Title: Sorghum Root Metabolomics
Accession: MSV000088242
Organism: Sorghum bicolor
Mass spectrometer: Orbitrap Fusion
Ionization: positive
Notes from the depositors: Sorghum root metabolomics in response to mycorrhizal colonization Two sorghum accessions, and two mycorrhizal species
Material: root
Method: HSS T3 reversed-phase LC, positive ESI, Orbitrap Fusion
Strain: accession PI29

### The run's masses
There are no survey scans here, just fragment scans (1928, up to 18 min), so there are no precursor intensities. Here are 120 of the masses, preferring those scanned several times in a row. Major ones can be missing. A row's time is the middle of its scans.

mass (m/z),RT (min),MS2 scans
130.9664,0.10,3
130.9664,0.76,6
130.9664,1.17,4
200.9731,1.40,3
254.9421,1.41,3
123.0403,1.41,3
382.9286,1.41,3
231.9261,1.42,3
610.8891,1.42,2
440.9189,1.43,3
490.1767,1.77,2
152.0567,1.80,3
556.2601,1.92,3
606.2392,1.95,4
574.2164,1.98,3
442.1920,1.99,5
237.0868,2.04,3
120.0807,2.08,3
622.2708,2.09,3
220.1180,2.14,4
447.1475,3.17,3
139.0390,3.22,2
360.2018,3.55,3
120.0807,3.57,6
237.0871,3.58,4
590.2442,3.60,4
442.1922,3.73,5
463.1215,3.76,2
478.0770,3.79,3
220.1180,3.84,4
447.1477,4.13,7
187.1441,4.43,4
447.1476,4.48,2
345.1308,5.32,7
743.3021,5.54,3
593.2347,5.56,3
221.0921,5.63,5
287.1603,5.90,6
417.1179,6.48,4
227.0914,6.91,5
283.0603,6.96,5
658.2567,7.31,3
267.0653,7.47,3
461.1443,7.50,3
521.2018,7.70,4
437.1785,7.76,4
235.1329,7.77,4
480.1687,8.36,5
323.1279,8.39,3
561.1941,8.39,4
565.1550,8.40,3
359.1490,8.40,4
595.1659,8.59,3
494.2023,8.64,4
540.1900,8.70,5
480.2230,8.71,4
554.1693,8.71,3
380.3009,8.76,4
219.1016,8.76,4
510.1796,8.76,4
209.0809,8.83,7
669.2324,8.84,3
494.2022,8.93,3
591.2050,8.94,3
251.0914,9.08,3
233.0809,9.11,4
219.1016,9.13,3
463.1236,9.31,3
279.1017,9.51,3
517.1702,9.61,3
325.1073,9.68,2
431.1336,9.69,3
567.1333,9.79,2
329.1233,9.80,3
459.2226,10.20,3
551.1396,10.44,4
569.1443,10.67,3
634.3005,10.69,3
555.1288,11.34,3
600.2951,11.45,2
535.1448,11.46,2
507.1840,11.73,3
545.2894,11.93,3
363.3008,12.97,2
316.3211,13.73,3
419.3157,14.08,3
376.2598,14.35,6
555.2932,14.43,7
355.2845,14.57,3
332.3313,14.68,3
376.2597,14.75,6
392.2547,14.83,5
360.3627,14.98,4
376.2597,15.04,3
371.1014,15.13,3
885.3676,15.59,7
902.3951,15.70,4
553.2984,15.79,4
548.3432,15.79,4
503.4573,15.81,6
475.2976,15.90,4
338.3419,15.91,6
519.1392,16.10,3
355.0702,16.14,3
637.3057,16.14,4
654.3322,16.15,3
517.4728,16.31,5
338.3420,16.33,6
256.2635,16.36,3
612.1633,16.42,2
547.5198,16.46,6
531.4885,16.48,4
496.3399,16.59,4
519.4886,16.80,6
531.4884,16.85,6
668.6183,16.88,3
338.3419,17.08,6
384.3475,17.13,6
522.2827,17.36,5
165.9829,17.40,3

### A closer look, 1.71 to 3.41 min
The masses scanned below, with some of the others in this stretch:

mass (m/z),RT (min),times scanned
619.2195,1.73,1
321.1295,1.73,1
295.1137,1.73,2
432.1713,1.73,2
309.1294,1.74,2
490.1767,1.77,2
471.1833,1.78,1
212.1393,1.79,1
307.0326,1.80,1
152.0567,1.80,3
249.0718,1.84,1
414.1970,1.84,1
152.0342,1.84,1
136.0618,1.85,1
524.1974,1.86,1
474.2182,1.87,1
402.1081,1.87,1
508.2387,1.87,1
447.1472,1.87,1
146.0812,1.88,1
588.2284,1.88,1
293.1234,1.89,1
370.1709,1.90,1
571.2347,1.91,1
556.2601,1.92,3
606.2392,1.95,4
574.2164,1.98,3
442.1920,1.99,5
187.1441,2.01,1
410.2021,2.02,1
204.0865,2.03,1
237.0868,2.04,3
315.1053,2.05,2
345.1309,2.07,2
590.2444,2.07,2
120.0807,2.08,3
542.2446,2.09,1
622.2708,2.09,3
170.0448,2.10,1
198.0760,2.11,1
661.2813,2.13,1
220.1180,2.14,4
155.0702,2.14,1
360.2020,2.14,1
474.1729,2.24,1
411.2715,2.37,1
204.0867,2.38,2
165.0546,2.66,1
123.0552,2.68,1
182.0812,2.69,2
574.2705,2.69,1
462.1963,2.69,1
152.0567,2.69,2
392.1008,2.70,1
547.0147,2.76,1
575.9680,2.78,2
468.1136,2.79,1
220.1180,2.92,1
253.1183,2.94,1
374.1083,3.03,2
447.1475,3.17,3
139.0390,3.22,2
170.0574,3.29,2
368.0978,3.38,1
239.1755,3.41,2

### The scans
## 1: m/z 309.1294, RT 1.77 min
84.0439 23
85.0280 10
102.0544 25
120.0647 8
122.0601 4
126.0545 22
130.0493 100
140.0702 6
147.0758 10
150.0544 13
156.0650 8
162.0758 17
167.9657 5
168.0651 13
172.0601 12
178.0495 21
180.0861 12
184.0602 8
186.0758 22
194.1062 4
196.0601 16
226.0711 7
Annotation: C11H21N2O8+; most likely C11H20N2O8 as [M+H]+. No structure assigned.
Candidates for C11H20N2O8 [M+H]+, with the chance of each:
- NC(=O)CCC(NC1OC(CO)C(O)C(O)C1O)C(=O)O: 0.10
- other: 0.90
Annotated peaks:
- 84.0439 C4H6NO+
- 85.0280 C4H5O2+
- 102.0544 C4H8NO2+
- 120.0647 C4H10NO3+
- 122.0601 C7H8NO+
- 126.0545 C6H8NO2+
- 130.0493 C5H8NO3+
- 140.0702 C7H10NO2+
- 147.0758 C5H11N2O3+
- 150.0544 C8H8NO2+
- 156.0650 C7H10NO3+
- 162.0758 C6H12NO4+
- 168.0651 C8H10NO3+
- 172.0601 C7H10NO4+
- 178.0495 C9H8NO3+
- 180.0861 C6H14NO5+
- 184.0602 C8H10NO4+
- 186.0758 C8H12NO4+
- 196.0601 C9H10NO4+
- 226.0711 C10H12NO5+

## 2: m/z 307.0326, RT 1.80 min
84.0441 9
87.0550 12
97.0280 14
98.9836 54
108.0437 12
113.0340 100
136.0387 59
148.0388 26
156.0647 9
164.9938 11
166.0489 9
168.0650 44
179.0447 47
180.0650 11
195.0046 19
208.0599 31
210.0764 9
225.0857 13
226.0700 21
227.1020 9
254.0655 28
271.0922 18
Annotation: The ion is C9H12N2O8P+.
Candidates for C9H11N2O8P [M+H]+, with the chance of each:
- O=C1CC2OCC3OC(C4OP(=O)(O)OC34)N2C(=O)N1: 0.11
- O=c1ccn2c(n1)OC1C(OP(=O)(O)O)C(CO)OC12 (in silico): 0.04
- other: 0.85
Annotated peaks:
- 84.0441 C4H6NO+
- 87.0550 C3H7N2O+
- 97.0280 C5H5O2+
- 98.9836 H4O4P+
- 108.0437 C6H6NO+
- 113.0340 C4H5N2O2+
- 136.0387 C7H6NO2+
- 148.0388 C8H6NO2+
- 156.0647 C7H10NO3+
- 164.9938 C4H6O5P+
- 166.0489 C8H8NO3+
- 168.0650 C8H10NO3+
- 179.0447 C8H7N2O3+
- 195.0046 C5H8O6P+

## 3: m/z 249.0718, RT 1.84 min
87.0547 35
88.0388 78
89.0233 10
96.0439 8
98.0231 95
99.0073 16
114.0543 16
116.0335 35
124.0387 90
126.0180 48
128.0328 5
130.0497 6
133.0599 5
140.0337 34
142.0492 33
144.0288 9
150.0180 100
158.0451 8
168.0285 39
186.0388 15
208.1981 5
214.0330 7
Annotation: C8H13N2O7+; most likely C8H12N2O7 as [M+H]+. No structure assigned. Class: Carboxylic acids and derivatives.
Candidates for C8H12N2O7 [M+H]+, with the chance of each:
- NC(=O)CC(NC(=O)C(O)CC(=O)O)C(=O)O (in silico): 0.20
- Aspartyl-Aspartate, NC(CC(=O)O)C(=O)NC(CC(=O)O)C(=O)O: 0.06
- other: 0.74
Annotated peaks:
- 87.0547 C3H7N2O+
- 88.0388 C3H6NO2+
- 89.0233 C3H5O3+
- 96.0439 C5H6NO+
- 98.0231 C4H4NO2+
- 99.0073 C4H3O3+
- 114.0543 C5H8NO2+
- 116.0335 C4H6NO3+
- 124.0387 C6H6NO2+
- 126.0180 C5H4NO3+
- 130.0497 C5H8NO3+
- 133.0599 C4H9N2O3+
- 140.0337 C6H6NO3+
- 142.0492 C6H8NO3+
- 144.0288 C5H6NO4+
- 150.0180 C7H4NO3+
- 158.0451 C6H8NO4+ (loss of C2H5NO3)
- 168.0285 C7H6NO4+
- 186.0388 C7H8NO5+ (loss of CH5NO2)
- 214.0330 C8H8NO6+ (loss of H2O + NH3)

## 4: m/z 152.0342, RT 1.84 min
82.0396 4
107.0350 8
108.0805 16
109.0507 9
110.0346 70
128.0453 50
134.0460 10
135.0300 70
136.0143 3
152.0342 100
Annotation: Tentative composition C7H6NO3+. This ion alone may not settle the call.

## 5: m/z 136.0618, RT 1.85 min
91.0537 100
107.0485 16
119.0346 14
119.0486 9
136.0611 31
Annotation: The ion is C5H6N5+. Some main peaks are unassigned, so the spectrum may be mixed.

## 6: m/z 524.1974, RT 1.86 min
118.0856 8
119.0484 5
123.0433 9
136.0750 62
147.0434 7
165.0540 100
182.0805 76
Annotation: Level 4: C21H34NO14+.
Annotated peaks:
- 119.0484 C8H7O+
- 123.0433 C7H7O2+
- 147.0434 C9H7O2+
- 165.0540 C9H9O3+
- 182.0805 C9H12NO3+

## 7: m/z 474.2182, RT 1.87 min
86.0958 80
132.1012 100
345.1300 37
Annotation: Tentative composition C18H36NO13+. This ion alone may not settle the call.

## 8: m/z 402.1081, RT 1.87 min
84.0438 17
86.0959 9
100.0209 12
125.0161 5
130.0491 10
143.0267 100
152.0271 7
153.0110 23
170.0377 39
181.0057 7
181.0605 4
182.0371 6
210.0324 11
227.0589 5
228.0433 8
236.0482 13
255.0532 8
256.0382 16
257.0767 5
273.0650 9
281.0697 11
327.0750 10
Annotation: C14H20N5O7S+; most likely C14H19N5O7S as [M+H]+. No structure assigned. Class: Carboxylic acids and derivatives.
Annotated peaks:
- 84.0438 C4H6NO+
- 86.0959 C5H12N+
- 100.0209 C4H6NS+
- 125.0161 C5H5N2S+
- 130.0491 C5H8NO3+
- 143.0267 C5H7N2OS+
- 152.0271 C6H6N3S+
- 153.0110 C6H5N2OS+
- 170.0377 C6H8N3OS+
- 181.0057 C7H5N2O2S+
- 181.0605 C8H9N2O3+
- 182.0371 C7H8N3OS+
- 210.0324 C8H8N3O2S+
- 227.0589 C8H11N4O2S+
- 228.0433 C8H10N3O3S+
- 236.0482 C10H10N3O2S+
- 256.0382 C9H10N3O4S+
- 257.0767 C10H13N2O6+
- 273.0650 C9H13N4O4S+
- 281.0697 C11H13N4O3S+
- 327.0750 C12H15N4O5S+ (loss of C2H5NO2)

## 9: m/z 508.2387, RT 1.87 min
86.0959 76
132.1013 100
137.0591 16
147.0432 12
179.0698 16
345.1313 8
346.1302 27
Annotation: Low-mass fragments fit 132.1013 C6H14NO2+, 86.0959 C5H12N+. Possible markers: 86.0959 (leucine or isoleucine immonium).

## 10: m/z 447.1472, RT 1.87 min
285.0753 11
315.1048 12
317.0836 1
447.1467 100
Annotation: C17H28NaO12+; most likely C17H28O12 as [M+Na]+. No structure assigned. This ion alone may not settle the call.
Annotated peaks:
- 315.1048 C12H20NaO8+
- 317.0836 C11H18NaO9+
- 447.1467 C17H28NaO12+ (precursor)

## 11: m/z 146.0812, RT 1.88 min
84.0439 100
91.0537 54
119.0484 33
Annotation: C6H12NO3+; most likely C6H11NO3 as [M+H]+. No structure assigned.
Annotated peaks:
- 84.0439 C4H6NO+ (loss of C2H6O2)

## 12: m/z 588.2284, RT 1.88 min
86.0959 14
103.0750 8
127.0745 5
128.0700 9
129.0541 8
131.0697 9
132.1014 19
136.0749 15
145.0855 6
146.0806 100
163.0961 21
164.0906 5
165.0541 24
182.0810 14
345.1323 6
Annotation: Tentative composition C26H38NO14+. This ion alone may not settle the call.
Annotated peaks:
- 86.0959 C5H12N+
- 103.0750 C5H11O2+
- 127.0745 C7H11O2+
- 128.0700 C6H10NO2+
- 129.0541 C6H9O3+
- 131.0697 C6H11O3+
- 132.1014 C6H14NO2+
- 136.0749 C8H10NO+
- 145.0855 C7H13O3+
- 146.0806 C6H12NO3+
- 163.0961 C7H15O4+
- 164.0906 C6H14NO4+
- 165.0541 C9H9O3+
- 182.0810 C9H12NO3+
- 345.1323 C19H21O6+

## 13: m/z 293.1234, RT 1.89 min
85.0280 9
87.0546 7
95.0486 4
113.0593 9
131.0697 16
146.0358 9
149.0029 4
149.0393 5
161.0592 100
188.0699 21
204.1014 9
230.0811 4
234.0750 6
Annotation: Losses from the precursor: C6H10O5 to 131.0697. Low-mass fragments fit 131.0697 C6H11O3+, 113.0593 C6H9O2+, 87.0546 C3H7N2O+, 85.0280 C4H5O2+.

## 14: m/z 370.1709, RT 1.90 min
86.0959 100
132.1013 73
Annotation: Low-mass fragments fit 132.1013 C6H14NO2+, 86.0959 C5H12N+. Possible markers: 86.0959 (leucine or isoleucine immonium). Tentative formulas, best first: C14H28NO10+ 0.81.

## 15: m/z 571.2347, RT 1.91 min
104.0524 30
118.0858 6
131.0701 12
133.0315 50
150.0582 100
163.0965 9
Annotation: Low-mass fragments fit 131.0701 C6H11O3+, 118.0858 C5H12NO2+.

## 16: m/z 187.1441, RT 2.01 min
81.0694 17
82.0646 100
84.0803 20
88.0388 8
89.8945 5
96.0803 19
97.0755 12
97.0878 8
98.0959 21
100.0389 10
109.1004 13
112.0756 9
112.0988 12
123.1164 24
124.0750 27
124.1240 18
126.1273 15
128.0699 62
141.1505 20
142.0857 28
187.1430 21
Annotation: C9H19N2O2+; most likely C9H18N2O2 as [M+H]+. No structure assigned.
Annotated peaks:
- 81.0694 C6H9+
- 82.0646 C5H8N+
- 84.0803 C5H10N+
- 88.0388 C3H6NO2+ (loss of C6H13N)
- 96.0803 C6H10N+ (loss of C3H9NO2)
- 97.0755 C5H9N2+ (loss of C4H10O2)
- 98.0959 C6H12N+ (loss of C3H7NO2)
- 100.0389 C4H6NO2+ (loss of C5H13N)
- 109.1004 C8H13+ (loss of CH6N2O2)
- 112.0756 C6H10NO+ (loss of C3H9NO)
- 124.0750 C7H10NO+
- 126.1273 C8H16N+ (loss of CH3NO2)
- 128.0699 C6H10NO2+ (loss of C3H9N)
- 142.0857 C7H12NO2+ (loss of C2H7N)
- 187.1430 C9H19N2O2+ (precursor)

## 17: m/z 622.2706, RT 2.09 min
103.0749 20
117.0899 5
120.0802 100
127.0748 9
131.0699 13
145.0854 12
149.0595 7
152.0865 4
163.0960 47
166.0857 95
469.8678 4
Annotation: Level 4: C27H44NO15+.
Annotated peaks:
- 103.0749 C5H11O2+
- 117.0899 C6H13O2+
- 127.0748 C7H11O2+
- 131.0699 C6H11O3+
- 145.0854 C7H13O3+
- 149.0595 C9H9O2+
- 163.0960 C7H15O4+
- 166.0857 C9H12NO2+

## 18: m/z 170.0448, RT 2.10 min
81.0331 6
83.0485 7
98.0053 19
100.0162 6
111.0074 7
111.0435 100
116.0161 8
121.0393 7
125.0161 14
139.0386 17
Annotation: The ion is C7H8NO4+.
Annotated peaks:
- 81.0331 C5H5O+ (loss of C2H3NO3)
- 83.0485 C5H7O+ (loss of C2HNO3)
- 111.0074 C5H3O3+ (loss of C2H5NO)
- 111.0435 C6H7O2+ (loss of CHNO2)

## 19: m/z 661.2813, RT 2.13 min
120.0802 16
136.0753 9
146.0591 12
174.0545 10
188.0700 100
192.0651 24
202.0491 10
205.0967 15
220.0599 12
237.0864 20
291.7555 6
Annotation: Tentative formulas, best first: C29H45N2O15+ 0.77. The first would be C29H41NO15 as [M+NH4]+. If C29H45N2O15+: fragment formulas: 237.0864 C11H13N2O4+, 220.0599 C11H10NO4+, 205.0967 C11H13N2O2+, 202.0491 C11H8NO3+, 192.0651 C10H10NO3+, 188.0700 C11H10NO2+, 174.0545 C10H8NO2+, 146.0591 C9H8NO+, 136.0753 C8H10NO+, 120.0802 C8H10N+.

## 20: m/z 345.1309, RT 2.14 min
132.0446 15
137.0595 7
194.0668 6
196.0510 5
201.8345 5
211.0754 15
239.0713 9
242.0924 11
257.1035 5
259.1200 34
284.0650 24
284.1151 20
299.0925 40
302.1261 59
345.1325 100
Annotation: Probably not a sample metabolite as such: calcium adduct ion, CaC11H26N2O6Na+.

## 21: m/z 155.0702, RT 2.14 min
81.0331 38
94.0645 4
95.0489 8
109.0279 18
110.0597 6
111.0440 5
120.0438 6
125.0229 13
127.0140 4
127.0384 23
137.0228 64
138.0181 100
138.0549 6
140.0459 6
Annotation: C8H11O3+; most likely C8H10O3 as [M+H]+. No structure assigned. Some main peaks are unassigned, so the spectrum may be mixed.

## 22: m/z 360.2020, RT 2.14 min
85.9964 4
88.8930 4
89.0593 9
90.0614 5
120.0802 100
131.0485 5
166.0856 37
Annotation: Tentative formulas, best first: C17H30NO7+ 0.80. If C17H30NO7+: assigned product ions: 166.0856 C9H12NO2+, 131.0485 C9H7O+, 89.0593 C4H9O2+.

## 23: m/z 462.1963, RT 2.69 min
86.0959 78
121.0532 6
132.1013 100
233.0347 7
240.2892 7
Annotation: Low-mass fragments fit 132.1013 C6H14NO2+, 86.0959 C5H12N+. Possible markers: 86.0959 (leucine or isoleucine immonium).

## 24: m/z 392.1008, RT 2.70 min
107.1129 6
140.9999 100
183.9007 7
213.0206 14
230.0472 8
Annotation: Tentative formulas, best first: C15H22NO9S+ 0.75. If C15H22NO9S+: peaks explained: 230.0472 C9H12NO4S+, 213.0206 C9H9O4S+, 140.9999 C6H5O2S+.

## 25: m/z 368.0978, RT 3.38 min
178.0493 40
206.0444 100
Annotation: C16H18NO9+; most likely C16H17NO9 as [M+H]+. No structure assigned.
Candidates for C16H17NO9 [M+H]+, with the chance of each:
- Xanthurenate-8-O-glucoside, O=C(O)c1cc(O)c2cccc(OC3OC(CO)C(O)C(O)C3O)c2n1: 0.19
- O=C(O)c1cc(OC2OC(CO)C(O)C(O)C2O)c2cccc(O)c2n1: 0.03
- other: 0.78
Annotated peaks:
- 178.0493 C9H8NO3+
- 206.0444 C10H8NO4+

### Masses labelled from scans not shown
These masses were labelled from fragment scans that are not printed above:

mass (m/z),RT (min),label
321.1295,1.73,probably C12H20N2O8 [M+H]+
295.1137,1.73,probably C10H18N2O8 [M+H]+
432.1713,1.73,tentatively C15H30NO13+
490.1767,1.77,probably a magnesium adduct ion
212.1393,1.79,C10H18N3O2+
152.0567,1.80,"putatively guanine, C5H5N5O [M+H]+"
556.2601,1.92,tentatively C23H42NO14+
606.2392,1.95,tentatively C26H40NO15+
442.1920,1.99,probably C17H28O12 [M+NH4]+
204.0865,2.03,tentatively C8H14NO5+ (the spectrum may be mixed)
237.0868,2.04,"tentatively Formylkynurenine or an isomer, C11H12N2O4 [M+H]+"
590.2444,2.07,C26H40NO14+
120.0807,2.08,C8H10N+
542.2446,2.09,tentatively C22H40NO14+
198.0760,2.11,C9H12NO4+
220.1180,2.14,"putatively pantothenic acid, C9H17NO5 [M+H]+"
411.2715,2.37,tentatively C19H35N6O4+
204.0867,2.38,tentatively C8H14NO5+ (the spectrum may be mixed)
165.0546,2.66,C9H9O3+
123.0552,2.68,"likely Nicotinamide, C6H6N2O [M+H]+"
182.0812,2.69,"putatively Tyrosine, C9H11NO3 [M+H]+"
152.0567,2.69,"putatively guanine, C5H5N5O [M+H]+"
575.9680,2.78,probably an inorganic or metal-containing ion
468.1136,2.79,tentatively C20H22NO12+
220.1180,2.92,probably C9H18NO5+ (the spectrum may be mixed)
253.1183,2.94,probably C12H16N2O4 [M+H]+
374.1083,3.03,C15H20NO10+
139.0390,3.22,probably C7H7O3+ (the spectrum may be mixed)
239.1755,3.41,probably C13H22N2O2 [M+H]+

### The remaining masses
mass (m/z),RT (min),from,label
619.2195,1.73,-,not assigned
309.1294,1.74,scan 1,probably C11H20N2O8 [M+H]+
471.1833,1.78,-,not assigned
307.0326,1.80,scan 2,C9H12N2O8P+
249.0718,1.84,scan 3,probably C8H12N2O7 [M+H]+
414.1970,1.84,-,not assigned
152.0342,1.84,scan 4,tentatively C7H6NO3+
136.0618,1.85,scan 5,probably C5H6N5+ (the spectrum may be mixed)
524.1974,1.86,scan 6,C21H34NO14+
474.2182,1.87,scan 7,tentatively C18H36NO13+
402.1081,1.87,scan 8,probably C14H19N5O7S [M+H]+
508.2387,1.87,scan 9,not assigned
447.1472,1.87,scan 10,probably C17H28O12 [M+Na]+
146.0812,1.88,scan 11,probably C6H11NO3 [M+H]+
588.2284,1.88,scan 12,tentatively C26H38NO14+
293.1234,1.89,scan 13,not assigned
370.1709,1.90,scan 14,not assigned
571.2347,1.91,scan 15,not assigned
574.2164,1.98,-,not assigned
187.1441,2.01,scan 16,probably C9H18N2O2 [M+H]+
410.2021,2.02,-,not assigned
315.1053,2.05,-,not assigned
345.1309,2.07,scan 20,probably a calcium adduct ion
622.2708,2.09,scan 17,C27H44NO15+
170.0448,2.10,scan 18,C7H8NO4+
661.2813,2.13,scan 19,not assigned
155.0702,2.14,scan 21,probably C8H10O3 [M+H]+ (the spectrum may be mixed)
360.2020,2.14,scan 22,not assigned
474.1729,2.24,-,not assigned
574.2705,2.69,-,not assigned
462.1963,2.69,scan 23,not assigned
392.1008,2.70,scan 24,not assigned
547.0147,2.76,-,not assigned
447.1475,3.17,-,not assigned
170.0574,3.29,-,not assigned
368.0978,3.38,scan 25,probably C16H17NO9 [M+H]+